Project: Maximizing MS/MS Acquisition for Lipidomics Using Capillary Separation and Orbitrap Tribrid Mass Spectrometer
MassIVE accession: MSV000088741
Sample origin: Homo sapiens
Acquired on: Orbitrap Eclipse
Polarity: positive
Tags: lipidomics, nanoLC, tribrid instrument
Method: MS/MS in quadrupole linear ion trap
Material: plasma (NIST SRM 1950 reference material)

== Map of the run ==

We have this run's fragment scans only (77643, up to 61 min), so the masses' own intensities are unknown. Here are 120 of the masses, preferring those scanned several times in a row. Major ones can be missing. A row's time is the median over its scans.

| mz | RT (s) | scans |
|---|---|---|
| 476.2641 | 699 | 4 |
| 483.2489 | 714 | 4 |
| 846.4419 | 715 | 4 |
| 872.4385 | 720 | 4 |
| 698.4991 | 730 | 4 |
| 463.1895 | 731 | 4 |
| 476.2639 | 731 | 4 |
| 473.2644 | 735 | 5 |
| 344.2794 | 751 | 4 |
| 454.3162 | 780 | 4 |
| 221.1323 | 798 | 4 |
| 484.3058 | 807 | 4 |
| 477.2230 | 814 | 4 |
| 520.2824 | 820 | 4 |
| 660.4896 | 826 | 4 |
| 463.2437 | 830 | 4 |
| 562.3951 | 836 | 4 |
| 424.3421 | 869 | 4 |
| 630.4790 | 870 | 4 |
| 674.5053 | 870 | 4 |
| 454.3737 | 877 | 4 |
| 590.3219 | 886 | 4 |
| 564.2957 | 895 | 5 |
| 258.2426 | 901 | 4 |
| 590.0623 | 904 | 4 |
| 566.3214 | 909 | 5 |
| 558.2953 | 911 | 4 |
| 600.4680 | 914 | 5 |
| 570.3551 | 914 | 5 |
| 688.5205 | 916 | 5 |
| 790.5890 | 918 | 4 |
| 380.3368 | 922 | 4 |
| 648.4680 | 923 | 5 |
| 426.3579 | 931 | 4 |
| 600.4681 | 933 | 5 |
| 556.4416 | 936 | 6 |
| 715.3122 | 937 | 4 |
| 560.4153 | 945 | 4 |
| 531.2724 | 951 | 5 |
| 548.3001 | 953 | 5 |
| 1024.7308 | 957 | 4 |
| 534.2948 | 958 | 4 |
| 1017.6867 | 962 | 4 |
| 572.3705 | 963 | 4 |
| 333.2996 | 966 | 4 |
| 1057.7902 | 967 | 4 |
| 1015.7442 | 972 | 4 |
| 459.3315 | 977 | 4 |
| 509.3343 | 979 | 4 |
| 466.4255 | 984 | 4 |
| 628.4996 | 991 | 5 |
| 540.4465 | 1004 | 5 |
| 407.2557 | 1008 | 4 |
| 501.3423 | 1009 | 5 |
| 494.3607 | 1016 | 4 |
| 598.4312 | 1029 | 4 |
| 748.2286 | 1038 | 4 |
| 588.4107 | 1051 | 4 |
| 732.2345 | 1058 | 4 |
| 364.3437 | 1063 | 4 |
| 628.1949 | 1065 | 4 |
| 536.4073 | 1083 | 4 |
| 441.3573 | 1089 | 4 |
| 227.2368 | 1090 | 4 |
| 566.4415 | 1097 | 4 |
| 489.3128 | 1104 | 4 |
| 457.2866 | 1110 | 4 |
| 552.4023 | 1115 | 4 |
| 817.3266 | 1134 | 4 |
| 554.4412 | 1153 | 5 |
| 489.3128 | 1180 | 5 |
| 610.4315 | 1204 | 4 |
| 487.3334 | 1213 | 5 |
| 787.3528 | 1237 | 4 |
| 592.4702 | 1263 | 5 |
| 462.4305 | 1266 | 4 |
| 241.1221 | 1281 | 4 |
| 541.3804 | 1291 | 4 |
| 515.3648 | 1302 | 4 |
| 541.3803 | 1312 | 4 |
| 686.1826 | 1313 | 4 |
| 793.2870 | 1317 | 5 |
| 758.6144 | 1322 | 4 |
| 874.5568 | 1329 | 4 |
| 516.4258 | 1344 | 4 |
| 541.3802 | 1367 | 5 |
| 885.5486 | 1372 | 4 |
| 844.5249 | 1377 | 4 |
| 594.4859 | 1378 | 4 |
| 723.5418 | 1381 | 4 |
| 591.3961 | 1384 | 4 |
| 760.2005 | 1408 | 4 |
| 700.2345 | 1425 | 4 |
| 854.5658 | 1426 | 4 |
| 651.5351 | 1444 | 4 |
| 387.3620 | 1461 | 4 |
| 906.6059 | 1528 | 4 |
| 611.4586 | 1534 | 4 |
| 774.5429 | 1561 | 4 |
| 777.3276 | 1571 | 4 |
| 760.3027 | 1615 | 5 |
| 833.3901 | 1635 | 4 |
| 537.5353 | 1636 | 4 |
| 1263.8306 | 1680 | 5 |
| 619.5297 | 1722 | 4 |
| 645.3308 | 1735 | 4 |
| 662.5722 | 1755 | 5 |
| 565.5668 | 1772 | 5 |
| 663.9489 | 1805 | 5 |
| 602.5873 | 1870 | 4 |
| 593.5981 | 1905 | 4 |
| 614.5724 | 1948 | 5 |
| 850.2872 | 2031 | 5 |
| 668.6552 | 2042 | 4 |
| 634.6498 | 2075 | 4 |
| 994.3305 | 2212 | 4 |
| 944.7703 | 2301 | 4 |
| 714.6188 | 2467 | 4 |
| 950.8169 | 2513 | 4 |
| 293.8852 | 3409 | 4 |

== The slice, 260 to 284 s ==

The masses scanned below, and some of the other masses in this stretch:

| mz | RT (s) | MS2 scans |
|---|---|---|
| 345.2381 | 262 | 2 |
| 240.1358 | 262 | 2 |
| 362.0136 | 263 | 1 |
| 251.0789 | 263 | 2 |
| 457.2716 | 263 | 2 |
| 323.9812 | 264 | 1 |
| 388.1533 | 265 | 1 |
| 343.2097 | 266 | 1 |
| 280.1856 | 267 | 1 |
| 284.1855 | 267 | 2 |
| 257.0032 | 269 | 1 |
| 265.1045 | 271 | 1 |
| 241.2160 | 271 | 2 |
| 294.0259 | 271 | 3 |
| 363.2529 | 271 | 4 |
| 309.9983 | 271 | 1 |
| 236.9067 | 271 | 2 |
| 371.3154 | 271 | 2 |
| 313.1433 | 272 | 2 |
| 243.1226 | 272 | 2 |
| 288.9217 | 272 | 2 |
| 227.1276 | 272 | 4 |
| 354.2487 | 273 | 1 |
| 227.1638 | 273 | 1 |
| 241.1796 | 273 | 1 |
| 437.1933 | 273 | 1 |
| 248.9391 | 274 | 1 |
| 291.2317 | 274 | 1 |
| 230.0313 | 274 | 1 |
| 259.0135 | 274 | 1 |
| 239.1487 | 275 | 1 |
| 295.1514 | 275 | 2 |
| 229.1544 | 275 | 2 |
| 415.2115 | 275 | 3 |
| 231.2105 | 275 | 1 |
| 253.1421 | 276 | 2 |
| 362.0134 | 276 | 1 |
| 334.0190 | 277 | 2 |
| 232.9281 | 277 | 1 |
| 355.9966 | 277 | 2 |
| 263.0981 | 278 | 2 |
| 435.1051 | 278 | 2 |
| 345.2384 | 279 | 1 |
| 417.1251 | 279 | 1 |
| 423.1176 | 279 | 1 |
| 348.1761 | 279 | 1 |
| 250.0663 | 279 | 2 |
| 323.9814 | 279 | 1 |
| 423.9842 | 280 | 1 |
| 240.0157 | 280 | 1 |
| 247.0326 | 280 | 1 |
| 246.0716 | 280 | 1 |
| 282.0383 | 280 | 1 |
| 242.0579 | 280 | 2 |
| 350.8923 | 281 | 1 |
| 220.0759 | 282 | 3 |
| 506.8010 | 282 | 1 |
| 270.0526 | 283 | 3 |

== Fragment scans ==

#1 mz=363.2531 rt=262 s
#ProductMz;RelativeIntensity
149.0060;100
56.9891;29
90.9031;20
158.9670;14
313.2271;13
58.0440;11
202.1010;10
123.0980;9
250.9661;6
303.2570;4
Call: Best ion formula, uncertain: C22H35O4+. Much of the strong signal is not assigned to this ion.

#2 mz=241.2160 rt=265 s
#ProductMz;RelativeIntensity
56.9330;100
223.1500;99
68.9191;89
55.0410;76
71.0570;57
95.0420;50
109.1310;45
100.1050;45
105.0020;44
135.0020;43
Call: Best ion formula, uncertain: C15H29O2+. This scan alone may not settle the call. Much of the strong signal is not assigned to this ion.

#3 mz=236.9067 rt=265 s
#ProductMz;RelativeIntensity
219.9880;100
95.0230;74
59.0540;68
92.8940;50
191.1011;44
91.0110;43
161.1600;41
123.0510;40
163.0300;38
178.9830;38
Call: No confident formula. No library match.

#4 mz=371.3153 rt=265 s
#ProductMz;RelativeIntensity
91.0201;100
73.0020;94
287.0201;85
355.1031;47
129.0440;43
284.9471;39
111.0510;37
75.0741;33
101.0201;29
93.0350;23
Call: No confident formula. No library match.

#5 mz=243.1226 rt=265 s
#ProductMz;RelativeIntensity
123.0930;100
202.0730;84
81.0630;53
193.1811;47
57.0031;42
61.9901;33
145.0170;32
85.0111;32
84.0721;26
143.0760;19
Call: Best ion formula, uncertain: C12H19O5+. This ion alone may not settle the call. Much of the strong signal is not assigned to this ion.

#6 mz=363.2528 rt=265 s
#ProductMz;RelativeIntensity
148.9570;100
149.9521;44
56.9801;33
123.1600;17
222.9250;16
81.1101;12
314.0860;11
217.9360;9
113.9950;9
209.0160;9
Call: Best ion formula, uncertain: C22H35O4+. Much of the strong signal is not assigned to this ion.

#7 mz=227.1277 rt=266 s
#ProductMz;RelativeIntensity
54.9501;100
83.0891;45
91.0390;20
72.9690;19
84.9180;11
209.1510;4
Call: The ion is C12H19O4+. This scan alone may not settle the call. Much of the strong signal is not assigned to this ion.

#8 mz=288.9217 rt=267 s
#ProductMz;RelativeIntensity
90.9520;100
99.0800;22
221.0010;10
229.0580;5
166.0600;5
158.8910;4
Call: Reads as inorganic or metal-containing ion. This scan alone may not settle the call. Confidence 0.78.

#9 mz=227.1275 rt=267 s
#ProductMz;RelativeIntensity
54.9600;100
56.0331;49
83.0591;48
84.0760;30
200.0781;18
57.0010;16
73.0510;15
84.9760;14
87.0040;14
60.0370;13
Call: The ion is C12H19O4+. This scan alone may not settle the call. Much of the strong signal is not assigned to this ion.

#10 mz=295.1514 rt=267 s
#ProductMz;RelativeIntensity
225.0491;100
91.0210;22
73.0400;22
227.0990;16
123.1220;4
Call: Best ion formula, uncertain: C14H24NaO5+. This ion alone may not settle the call. Much of the strong signal is not assigned to this ion.

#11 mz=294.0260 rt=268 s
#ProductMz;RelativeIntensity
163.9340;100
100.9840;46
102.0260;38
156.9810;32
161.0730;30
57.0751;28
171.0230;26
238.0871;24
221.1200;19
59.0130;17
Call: No confident formula. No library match.

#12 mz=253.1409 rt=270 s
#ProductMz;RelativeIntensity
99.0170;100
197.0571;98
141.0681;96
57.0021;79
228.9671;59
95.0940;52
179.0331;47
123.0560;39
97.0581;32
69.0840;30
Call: No confident formula. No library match.

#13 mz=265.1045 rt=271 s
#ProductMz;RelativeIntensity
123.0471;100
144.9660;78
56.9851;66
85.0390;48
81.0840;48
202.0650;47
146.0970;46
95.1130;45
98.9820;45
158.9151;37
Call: No confident formula. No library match.

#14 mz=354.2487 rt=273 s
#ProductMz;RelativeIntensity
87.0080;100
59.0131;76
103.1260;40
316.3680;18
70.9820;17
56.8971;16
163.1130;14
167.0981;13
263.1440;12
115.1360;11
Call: No confident formula. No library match.

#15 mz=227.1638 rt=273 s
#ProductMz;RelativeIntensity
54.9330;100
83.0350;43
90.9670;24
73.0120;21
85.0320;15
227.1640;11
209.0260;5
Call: Best ion formula, uncertain: C13H23O3+. This scan alone may not settle the call. Much of the strong signal is not assigned to this ion.

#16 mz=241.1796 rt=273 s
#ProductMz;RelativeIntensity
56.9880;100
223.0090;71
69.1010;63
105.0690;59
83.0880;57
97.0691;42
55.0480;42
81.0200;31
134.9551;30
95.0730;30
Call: No confident formula. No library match.

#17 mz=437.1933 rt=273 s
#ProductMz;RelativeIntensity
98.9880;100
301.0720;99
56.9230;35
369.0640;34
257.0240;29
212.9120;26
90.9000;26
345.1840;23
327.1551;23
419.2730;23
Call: Best ion formula, uncertain: C24H30NaO6+.

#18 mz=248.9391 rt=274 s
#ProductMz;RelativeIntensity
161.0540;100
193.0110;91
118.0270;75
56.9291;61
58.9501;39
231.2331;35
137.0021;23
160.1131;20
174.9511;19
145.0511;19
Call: No confident formula. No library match.

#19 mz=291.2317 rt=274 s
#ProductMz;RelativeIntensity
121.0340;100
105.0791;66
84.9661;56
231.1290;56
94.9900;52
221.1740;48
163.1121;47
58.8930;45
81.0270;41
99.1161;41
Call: Best ion formula, uncertain: C19H31O2+. Much of the strong signal is not assigned to this ion.

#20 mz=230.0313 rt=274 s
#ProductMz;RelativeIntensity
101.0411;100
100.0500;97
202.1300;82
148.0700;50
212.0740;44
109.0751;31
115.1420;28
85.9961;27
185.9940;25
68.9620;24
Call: No confident formula. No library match.

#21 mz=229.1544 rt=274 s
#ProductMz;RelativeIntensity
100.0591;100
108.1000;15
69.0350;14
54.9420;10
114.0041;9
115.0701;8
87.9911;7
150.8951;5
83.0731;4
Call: Best ion formula, uncertain: C11H21N2O3+. This scan alone may not settle the call. Much of the strong signal is not assigned to this ion.

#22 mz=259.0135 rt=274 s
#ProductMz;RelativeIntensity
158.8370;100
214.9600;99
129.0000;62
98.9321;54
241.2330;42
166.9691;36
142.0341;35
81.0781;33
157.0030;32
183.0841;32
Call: No confident formula. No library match.

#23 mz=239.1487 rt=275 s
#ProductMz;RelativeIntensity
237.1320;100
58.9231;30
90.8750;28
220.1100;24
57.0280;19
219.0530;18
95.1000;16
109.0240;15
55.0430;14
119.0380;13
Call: No confident formula. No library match.

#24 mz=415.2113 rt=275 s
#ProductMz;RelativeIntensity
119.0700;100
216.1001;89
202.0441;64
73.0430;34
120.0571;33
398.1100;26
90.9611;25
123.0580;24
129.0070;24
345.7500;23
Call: Best ion formula, uncertain: C24H31O6+. This ion alone may not settle the call. Much of the strong signal is not assigned to this ion.

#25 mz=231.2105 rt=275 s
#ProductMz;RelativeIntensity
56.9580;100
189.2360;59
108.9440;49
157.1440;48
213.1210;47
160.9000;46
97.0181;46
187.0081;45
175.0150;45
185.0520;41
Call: No confident formula. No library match.

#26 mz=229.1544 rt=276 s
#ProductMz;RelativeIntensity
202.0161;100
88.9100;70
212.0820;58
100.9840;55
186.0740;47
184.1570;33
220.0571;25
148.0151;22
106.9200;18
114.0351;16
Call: Best ion formula, uncertain: C11H21N2O3+. This scan alone may not settle the call. Much of the strong signal is not assigned to this ion.

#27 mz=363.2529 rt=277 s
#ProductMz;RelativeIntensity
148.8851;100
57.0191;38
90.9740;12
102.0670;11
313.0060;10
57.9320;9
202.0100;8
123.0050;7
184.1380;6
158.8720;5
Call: Best ion formula, uncertain: C22H35O4+. This scan alone may not settle the call. Much of the strong signal is not assigned to this ion.

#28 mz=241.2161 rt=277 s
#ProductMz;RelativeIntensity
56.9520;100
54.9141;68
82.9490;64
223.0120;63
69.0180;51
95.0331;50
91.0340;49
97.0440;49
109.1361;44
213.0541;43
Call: Best ion formula, uncertain: C15H29O2+. This scan alone may not settle the call. Much of the strong signal is not assigned to this ion.

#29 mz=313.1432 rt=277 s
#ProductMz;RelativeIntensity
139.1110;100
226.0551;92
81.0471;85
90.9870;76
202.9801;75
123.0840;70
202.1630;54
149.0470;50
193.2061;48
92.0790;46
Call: Best ion formula, uncertain: C19H21O4+. Much of the strong signal is not assigned to this ion.

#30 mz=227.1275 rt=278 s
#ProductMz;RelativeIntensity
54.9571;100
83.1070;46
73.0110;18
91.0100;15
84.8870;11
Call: The ion is C12H19O4+. This scan alone may not settle the call. Much of the strong signal is not assigned to this ion.

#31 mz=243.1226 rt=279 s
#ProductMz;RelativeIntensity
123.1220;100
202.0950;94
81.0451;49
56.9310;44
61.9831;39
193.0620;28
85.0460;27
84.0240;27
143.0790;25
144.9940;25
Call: Best ion formula, uncertain: C12H19O5+. This ion alone may not settle the call. Much of the strong signal is not assigned to this ion.

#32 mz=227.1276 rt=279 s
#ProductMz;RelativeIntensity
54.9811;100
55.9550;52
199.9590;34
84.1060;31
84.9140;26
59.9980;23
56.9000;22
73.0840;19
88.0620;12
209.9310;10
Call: The ion is C12H19O4+. This scan alone may not settle the call. Much of the strong signal is not assigned to this ion.

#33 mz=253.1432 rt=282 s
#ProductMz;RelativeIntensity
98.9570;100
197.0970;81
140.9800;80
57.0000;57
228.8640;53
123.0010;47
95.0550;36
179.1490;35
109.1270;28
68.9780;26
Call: No confident formula. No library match.

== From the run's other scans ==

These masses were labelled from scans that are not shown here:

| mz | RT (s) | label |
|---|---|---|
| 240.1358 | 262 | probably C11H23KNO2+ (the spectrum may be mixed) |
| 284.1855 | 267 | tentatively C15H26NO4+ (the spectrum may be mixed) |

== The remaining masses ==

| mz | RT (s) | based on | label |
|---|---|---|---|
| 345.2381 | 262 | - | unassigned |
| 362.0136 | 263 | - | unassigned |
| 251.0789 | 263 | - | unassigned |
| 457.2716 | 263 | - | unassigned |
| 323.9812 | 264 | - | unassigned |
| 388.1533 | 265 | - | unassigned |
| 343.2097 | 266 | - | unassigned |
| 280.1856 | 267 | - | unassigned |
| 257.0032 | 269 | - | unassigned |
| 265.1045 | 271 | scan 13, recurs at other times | unassigned (perhaps background, or a peak's tail) |
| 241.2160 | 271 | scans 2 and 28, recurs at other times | tentatively C15H29O2+ (the spectrum may be mixed) (perhaps background, or a peak's tail) |
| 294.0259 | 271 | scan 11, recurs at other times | unassigned (perhaps background, or a peak's tail) |
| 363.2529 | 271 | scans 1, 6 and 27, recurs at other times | tentatively C22H35O4+ (the spectrum may be mixed) (perhaps background, or a peak's tail) |
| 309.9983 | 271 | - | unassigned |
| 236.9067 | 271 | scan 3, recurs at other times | unassigned (perhaps background, or a peak's tail) |
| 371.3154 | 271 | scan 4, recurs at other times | unassigned (perhaps background, or a peak's tail) |
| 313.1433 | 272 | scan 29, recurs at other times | tentatively C19H21O4+ (the spectrum may be mixed) (perhaps background, or a peak's tail) |
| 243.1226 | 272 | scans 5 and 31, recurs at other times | tentatively C12H19O5+ (the spectrum may be mixed) (perhaps background, or a peak's tail) |
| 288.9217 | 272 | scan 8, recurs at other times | probably an inorganic or metal-containing ion (perhaps background, or a peak's tail) |
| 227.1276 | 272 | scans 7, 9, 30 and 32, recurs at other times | probably C12H19O4+ (the spectrum may be mixed) (perhaps background, or a peak's tail) |
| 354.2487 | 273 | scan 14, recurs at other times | unassigned (perhaps background, or a peak's tail) |
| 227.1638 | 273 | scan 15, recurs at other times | tentatively C13H23O3+ (the spectrum may be mixed) (perhaps background, or a peak's tail) |
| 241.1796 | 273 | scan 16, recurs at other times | unassigned (perhaps background, or a peak's tail) |
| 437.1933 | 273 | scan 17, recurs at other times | tentatively C24H30NaO6+ (perhaps background, or a peak's tail) |
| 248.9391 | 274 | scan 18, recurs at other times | unassigned (perhaps background, or a peak's tail) |
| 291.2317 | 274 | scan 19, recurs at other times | tentatively C19H31O2+ (the spectrum may be mixed) (perhaps background, or a peak's tail) |
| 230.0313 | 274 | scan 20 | unassigned |
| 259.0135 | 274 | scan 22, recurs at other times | unassigned (perhaps background, or a peak's tail) |
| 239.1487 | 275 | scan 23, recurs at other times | unassigned (perhaps background, or a peak's tail) |
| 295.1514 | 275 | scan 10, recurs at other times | tentatively C14H24NaO5+ (the spectrum may be mixed) (perhaps background, or a peak's tail) |
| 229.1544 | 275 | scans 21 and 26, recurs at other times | tentatively C11H21N2O3+ (the spectrum may be mixed) (perhaps background, or a peak's tail) |
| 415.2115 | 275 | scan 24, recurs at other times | tentatively C24H31O6+ (the spectrum may be mixed) (perhaps background, or a peak's tail) |
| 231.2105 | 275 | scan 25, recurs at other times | unassigned (perhaps background, or a peak's tail) |
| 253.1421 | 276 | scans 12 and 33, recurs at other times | unassigned (perhaps background, or a peak's tail) |
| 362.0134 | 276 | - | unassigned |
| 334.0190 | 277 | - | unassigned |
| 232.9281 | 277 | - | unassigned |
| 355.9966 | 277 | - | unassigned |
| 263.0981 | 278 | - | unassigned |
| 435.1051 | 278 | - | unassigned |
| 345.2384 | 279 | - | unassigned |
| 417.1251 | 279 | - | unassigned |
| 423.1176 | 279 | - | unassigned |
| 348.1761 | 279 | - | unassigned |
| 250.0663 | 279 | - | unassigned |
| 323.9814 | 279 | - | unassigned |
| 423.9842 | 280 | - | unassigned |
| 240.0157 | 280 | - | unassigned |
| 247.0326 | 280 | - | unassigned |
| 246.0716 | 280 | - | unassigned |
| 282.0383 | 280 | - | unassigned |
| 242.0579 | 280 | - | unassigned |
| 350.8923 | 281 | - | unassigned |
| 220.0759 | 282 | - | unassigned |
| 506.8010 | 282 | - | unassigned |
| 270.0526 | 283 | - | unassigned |